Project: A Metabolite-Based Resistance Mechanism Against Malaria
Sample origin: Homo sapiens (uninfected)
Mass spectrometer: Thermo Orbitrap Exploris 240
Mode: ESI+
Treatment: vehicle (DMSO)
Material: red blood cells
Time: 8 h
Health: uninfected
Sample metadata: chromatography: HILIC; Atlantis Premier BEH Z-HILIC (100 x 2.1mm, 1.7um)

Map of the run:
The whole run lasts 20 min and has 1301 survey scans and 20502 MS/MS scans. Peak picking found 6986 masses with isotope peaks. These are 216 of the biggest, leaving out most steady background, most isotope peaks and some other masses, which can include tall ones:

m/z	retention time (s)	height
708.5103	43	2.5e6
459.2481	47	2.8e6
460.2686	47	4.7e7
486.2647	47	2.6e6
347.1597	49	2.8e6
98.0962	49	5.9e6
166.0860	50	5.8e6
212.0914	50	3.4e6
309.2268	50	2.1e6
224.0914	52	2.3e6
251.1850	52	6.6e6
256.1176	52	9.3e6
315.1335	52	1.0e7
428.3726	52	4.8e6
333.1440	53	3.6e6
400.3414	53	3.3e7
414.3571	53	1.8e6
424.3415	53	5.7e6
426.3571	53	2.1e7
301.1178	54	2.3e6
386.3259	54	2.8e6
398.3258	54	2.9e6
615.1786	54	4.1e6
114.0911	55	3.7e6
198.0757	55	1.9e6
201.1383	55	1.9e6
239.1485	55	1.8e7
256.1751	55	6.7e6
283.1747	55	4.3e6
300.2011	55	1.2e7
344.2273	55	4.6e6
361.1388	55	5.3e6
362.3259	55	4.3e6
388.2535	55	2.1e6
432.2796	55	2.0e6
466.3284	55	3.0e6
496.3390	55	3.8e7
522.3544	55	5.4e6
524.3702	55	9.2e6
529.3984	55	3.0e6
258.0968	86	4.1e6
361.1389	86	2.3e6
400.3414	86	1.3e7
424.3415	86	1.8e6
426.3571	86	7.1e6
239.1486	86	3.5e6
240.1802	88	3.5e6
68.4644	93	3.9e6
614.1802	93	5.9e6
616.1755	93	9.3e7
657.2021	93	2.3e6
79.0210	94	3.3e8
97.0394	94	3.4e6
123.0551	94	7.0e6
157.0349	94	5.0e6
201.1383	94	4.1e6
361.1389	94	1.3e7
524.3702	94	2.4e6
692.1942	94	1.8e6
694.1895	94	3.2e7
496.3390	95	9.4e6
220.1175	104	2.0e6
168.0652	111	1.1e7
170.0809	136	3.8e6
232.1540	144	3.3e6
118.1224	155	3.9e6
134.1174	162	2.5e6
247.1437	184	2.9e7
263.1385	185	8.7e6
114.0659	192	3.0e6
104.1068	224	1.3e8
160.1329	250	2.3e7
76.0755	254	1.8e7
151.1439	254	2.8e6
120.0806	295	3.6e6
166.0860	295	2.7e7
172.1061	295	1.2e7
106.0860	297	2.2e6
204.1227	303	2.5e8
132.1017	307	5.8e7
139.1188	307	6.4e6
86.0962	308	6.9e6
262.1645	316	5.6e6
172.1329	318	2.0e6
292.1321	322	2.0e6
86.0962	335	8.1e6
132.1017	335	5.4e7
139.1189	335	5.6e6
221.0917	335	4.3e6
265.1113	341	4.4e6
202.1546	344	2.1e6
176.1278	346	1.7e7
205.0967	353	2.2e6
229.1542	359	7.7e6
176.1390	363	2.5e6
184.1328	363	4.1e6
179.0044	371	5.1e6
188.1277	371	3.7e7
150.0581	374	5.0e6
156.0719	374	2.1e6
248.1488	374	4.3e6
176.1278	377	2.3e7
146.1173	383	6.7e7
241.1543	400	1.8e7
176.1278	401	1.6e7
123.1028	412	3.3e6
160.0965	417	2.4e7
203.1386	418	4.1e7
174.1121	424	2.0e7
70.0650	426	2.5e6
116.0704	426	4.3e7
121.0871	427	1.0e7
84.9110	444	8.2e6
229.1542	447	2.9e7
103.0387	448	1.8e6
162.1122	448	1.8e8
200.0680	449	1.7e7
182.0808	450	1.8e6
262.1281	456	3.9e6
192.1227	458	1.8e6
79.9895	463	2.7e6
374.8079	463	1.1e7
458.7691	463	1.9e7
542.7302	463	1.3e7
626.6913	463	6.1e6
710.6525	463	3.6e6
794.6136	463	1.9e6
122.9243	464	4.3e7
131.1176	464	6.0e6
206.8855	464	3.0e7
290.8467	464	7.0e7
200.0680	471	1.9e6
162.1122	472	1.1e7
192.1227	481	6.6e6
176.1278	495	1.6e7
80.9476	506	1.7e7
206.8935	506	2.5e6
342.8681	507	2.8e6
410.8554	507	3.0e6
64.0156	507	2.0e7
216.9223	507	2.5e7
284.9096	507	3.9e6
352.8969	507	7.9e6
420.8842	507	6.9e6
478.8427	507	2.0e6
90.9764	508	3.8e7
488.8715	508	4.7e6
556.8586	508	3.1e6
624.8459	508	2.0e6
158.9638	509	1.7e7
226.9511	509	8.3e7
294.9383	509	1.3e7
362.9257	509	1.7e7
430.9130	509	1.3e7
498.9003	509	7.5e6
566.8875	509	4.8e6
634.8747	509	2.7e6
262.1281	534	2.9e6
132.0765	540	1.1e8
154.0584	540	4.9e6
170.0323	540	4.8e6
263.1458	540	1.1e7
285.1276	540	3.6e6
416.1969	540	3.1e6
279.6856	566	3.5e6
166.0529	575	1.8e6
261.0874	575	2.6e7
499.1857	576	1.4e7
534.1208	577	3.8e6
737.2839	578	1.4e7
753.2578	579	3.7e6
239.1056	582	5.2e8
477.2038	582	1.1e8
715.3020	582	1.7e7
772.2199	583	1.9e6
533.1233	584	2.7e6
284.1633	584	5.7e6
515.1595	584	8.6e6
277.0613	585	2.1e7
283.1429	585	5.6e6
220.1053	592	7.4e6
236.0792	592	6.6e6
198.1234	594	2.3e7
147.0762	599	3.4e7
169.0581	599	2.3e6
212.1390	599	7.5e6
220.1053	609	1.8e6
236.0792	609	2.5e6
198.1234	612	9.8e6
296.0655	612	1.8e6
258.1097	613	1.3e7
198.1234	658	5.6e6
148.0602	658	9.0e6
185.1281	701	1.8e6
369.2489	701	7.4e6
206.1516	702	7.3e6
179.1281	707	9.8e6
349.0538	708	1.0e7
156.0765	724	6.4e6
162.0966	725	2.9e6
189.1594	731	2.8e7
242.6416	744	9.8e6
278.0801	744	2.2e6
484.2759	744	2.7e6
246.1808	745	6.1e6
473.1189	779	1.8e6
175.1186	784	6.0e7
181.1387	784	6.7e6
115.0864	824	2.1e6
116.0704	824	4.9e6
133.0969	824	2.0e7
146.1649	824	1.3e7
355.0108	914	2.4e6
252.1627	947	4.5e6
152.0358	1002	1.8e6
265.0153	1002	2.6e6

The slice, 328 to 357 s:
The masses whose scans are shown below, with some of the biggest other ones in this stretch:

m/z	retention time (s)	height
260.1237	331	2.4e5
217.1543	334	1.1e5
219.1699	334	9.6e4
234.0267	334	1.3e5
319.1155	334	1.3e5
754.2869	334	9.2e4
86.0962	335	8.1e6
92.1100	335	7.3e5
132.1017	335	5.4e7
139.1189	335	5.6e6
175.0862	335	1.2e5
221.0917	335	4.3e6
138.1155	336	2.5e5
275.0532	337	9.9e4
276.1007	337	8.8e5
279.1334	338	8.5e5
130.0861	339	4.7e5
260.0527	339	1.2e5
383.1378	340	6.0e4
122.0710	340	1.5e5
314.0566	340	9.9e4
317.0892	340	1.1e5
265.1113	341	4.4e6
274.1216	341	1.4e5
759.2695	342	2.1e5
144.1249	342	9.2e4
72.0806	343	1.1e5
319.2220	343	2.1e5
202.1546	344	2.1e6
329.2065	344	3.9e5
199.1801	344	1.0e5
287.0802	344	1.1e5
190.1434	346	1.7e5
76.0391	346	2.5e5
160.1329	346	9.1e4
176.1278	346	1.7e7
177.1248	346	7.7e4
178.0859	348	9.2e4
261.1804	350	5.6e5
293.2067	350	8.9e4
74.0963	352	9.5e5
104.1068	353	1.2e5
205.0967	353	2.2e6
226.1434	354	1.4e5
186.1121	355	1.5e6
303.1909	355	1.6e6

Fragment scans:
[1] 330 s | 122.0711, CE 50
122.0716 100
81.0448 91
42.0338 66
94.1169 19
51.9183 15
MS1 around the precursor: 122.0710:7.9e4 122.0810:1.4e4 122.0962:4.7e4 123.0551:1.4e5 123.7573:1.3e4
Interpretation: The ion is C6H8N3+.
Annotated peaks:
- 42.0338 C2H4N+ (loss of C4H4N2)
- 81.0448 C4H5N2+ (loss of C2H3N)
- 122.0716 C6H8N3+ (precursor)

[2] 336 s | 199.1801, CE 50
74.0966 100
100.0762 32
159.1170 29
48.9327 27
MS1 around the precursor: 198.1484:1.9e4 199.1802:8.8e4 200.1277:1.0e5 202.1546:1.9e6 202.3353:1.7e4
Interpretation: Ion C11H23N2O+, likely [M+H]+ of C11H22N2O; structure open.
Chance of each structure for C11H22N2O [M+H]+:
- 3-cyclohexyl-1,1-diethylurea, CCN(CC)C(=O)NC1CCCCC1 (0.37)
- none of these (0.63)
Annotated peaks:
- 74.0966 C4H12N+
- 100.0762 C5H10NO+ (loss of C6H13N)

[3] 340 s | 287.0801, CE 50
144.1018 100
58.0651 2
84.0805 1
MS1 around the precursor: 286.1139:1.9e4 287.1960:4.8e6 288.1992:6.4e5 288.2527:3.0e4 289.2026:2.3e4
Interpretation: Tentative composition C9H21O6P2+. A better scan would help confirm this. Some main peaks are unassigned, so the spectrum may be mixed. The spectrum may be mixed.

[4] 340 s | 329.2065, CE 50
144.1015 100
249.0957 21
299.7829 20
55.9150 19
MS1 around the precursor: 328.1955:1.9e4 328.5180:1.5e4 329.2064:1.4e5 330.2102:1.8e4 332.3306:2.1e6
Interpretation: Tentative composition C16H29N2O5+.
Annotated peaks:
- 144.1015 C7H14NO2+

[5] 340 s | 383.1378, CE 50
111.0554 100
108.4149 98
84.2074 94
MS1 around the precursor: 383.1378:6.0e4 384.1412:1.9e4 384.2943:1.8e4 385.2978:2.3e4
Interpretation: Tentative composition C16H23N4O5S+. A better scan would help confirm this. Some main peaks are unassigned, so the spectrum may be mixed.

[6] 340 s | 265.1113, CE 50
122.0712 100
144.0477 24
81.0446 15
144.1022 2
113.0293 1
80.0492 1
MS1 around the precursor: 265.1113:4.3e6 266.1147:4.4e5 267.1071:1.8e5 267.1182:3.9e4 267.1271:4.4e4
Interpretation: Level 2: Thiamine | C12H17N4OS | [M]+ | Cc1ncc(C[n+]2csc(CCO)c2C)c(=N)[nH]1.
Annotated peaks:
- 80.0492 C5H6N+
- 81.0446 C4H5N2+
- 122.0712 C6H8N3+ (*Cc1cnc(C)[nH]c1=N)
- 144.0477 C6H10NOS+

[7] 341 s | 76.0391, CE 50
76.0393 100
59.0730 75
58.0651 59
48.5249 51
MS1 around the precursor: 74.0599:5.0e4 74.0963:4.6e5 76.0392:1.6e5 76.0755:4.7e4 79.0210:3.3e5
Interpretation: The ion is C2H6NO2+.

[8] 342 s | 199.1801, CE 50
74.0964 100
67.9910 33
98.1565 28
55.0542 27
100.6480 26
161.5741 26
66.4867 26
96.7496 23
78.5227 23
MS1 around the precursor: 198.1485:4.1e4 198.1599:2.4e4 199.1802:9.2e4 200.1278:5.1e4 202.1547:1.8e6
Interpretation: Ion C11H23N2O+, likely [M+H]+ of C11H22N2O; structure open. Some main peaks are unassigned, so the spectrum may be mixed.

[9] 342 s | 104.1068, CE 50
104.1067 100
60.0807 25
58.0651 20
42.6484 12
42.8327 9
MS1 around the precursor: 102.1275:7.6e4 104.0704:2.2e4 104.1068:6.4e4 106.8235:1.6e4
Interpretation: Likely Choline, C[N+](C)(C)CCO (C5H14NO, [M]+).
Chance of each structure for C5H14NO [M]+:
- Choline, C[N+](C)(C)CCO (0.80)
- none of these (0.20)
Annotated peaks:
- 58.0651 C3H8N+ dimethyliminium
- 60.0807 C3H10N+ protonated trimethylamine
- 104.1067 C5H14NO+ (precursor)

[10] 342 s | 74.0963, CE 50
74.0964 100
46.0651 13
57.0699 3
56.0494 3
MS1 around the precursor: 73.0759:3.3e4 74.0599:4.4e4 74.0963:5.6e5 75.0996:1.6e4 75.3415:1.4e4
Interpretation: The ion is C4H12N+. Likely class: Organonitrogen compounds.
Annotated peaks:
- 46.0651 C2H8N+ (loss of C2H4)
- 57.0699 C4H9+ (loss of NH3)
- 74.0964 C4H12N+ (precursor)

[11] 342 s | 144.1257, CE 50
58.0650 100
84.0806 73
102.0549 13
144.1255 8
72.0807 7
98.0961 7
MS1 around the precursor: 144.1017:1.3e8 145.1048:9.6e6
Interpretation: No confident formula. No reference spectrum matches. The spectrum may be mixed.

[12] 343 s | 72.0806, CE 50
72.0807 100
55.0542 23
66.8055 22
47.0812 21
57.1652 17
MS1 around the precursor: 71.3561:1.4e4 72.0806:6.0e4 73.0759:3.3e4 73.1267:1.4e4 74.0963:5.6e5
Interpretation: The ion is C4H10N+. A better scan would help confirm this.

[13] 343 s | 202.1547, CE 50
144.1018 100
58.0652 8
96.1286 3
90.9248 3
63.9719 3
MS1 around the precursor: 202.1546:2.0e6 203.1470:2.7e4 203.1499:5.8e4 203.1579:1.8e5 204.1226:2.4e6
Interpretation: The ion is C9H20N3O2+.
Annotated peaks:
- 58.0652 C3H8N+
- 144.1018 C7H14NO2+ (loss of C2H6N2)

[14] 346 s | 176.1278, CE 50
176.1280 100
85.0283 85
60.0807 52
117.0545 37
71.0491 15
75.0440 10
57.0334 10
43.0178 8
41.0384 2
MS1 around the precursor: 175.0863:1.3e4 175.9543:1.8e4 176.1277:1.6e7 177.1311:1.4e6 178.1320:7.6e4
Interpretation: The ion is C8H18NO3+.
Annotated peaks:
- 43.0178 C2H3O+
- 57.0334 C3H5O+
- 60.0807 C3H10N+
- 71.0491 C4H7O+
- 75.0440 C3H7O2+
- 85.0283 C4H5O2+
- 117.0545 C5H9O3+ (loss of C3H9N)
- 176.1280 C8H18NO3+ (precursor)

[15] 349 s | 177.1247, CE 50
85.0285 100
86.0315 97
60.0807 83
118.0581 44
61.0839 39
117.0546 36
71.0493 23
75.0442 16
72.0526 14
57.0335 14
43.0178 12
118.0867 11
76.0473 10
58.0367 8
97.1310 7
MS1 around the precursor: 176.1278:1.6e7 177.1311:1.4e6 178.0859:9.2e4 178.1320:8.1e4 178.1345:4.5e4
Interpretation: No confident formula. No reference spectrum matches. The spectrum may be mixed.

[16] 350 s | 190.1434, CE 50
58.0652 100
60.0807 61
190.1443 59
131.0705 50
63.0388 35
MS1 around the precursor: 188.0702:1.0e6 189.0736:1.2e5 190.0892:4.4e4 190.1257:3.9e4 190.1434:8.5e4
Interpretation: The ion is C9H20NO3+.
Annotated peaks:
- 58.0652 C3H8N+
- 60.0807 C3H10N+
- 131.0705 C6H11O3+ (loss of C3H9N)
- 190.1443 C9H20NO3+ (precursor)

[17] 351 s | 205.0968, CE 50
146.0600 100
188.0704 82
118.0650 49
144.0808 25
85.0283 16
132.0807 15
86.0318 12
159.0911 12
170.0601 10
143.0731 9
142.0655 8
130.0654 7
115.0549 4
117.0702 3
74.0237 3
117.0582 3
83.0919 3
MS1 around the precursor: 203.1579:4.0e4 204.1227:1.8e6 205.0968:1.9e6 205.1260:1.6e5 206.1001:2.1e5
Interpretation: Putatively Tryptophan (C11H12N2O2, [M+H]+): NC(Cc1c[nH]c2ccccc12)C(=O)O A positional isomer or stereoisomer could give the same spectrum.
Annotated peaks:
- 74.0237 C2H4NO2+
- 115.0549 C9H7+ (loss of C2H6N2O2)
- 117.0702 C9H9+ (loss of C2H4N2O2)
- 118.0650 C8H8N+ (*c1c[nH]c2ccccc12)
- 130.0654 C9H8N+ indolylmethyl (quinolinium)
- 132.0807 C9H10N+ (*Cc1c[nH]c2ccccc12)
- 142.0655 C10H8N+ (loss of CH5NO2)
- 144.0808 C10H10N+ (loss of CH3NO2)
- 146.0600 C9H8NO+ (loss of C2H5NO)
- 159.0911 C10H11N2+ tryptophan immonium
- 170.0601 C11H8NO+ (loss of H2O + NH3)
- 188.0704 C11H10NO2+ (loss of NH3)

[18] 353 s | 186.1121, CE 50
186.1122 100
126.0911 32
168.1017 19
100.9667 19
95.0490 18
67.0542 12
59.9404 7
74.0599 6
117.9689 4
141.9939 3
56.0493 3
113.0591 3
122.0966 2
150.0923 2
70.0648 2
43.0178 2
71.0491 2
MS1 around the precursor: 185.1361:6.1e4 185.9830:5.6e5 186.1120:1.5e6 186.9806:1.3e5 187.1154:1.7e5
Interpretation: Ion C9H16NO3+, likely [M+H]+ of C9H15NO3; structure open.
Chance of each structure for C9H15NO3 [M+H]+:
- Ecgonine, CN1C2CCC1C(C(=O)O)C(O)C2 (0.31)
- none of these (0.69)
Annotated peaks:
- 43.0178 C2H3O+
- 56.0493 C3H6N+
- 67.0542 C5H7+
- 70.0648 C4H8N+
- 71.0491 C4H7O+
- 74.0599 C3H8NO+
- 95.0490 C6H7O+ (loss of C3H9NO2)
- 113.0591 C6H9O2+ (loss of C3H7NO)
- 122.0966 C8H12N+ (loss of CH2O2 + H2O)
- 126.0911 C7H12NO+ (loss of C2H4O2)
- 168.1017 C9H14NO2+ (loss of H2O)
- 186.1122 C9H16NO3+ (precursor)

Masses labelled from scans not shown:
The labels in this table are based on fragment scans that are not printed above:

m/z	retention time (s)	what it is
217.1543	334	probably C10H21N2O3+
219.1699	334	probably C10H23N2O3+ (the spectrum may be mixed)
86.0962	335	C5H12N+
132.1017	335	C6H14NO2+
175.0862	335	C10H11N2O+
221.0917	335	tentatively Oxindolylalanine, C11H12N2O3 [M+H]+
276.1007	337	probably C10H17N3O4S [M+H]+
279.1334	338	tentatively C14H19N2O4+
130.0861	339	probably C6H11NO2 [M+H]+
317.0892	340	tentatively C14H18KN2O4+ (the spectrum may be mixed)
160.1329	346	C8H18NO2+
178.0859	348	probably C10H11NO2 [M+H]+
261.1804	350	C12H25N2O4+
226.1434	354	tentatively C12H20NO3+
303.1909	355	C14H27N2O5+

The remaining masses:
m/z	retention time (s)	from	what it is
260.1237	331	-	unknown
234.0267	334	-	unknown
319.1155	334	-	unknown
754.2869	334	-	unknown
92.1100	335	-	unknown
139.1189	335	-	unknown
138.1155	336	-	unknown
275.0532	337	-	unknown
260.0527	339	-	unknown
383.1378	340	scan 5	tentatively C16H23N4O5S+ (the spectrum may be mixed)
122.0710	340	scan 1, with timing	C6H8N3+, probably an in-source fragment of the molecule that gives 265.1113 (putatively Thiamine)
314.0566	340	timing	probably [M+K]+ of the molecule that gives 276.1007 (C10H17N3O4S)
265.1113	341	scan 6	putatively Thiamine, C12H17N4OS [M]+
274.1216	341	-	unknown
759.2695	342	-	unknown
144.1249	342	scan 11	unknown
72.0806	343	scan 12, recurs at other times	probably C4H10N+ (perhaps background, or a peak's tail)
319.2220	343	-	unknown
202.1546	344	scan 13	C9H20N3O2+
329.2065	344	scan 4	tentatively C16H29N2O5+
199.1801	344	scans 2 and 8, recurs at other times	probably C11H22N2O [M+H]+ (perhaps background, or a peak's tail)
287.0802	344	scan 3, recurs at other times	tentatively C9H21O6P2+ (the spectrum may be mixed) (perhaps background, or a peak's tail)
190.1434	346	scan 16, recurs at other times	C9H20NO3+ (perhaps background, or a peak's tail)
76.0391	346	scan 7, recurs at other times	probably C2H6NO2+ (perhaps background, or a peak's tail)
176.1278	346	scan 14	C8H18NO3+
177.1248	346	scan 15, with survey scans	probably an isotope peak of 176.1278
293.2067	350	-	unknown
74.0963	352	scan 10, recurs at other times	C4H12N+ (perhaps background, or a peak's tail)
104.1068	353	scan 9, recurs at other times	likely Choline, C5H14NO [M]+ (perhaps background, or a peak's tail)
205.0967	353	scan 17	putatively Tryptophan, C11H12N2O2 [M+H]+
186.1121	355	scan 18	probably C9H15NO3 [M+H]+

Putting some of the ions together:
- At 337 s, 2 masses probably come from one molecule, C10H17N3O4S: 276.1007 [M+H]+ and 314.0566 [M+K]+.
- At 341 s, 2 masses probably come from one molecule, putatively Thiamine (C12H17N4OS): 265.1113 [M]+ and 122.0710 fragment.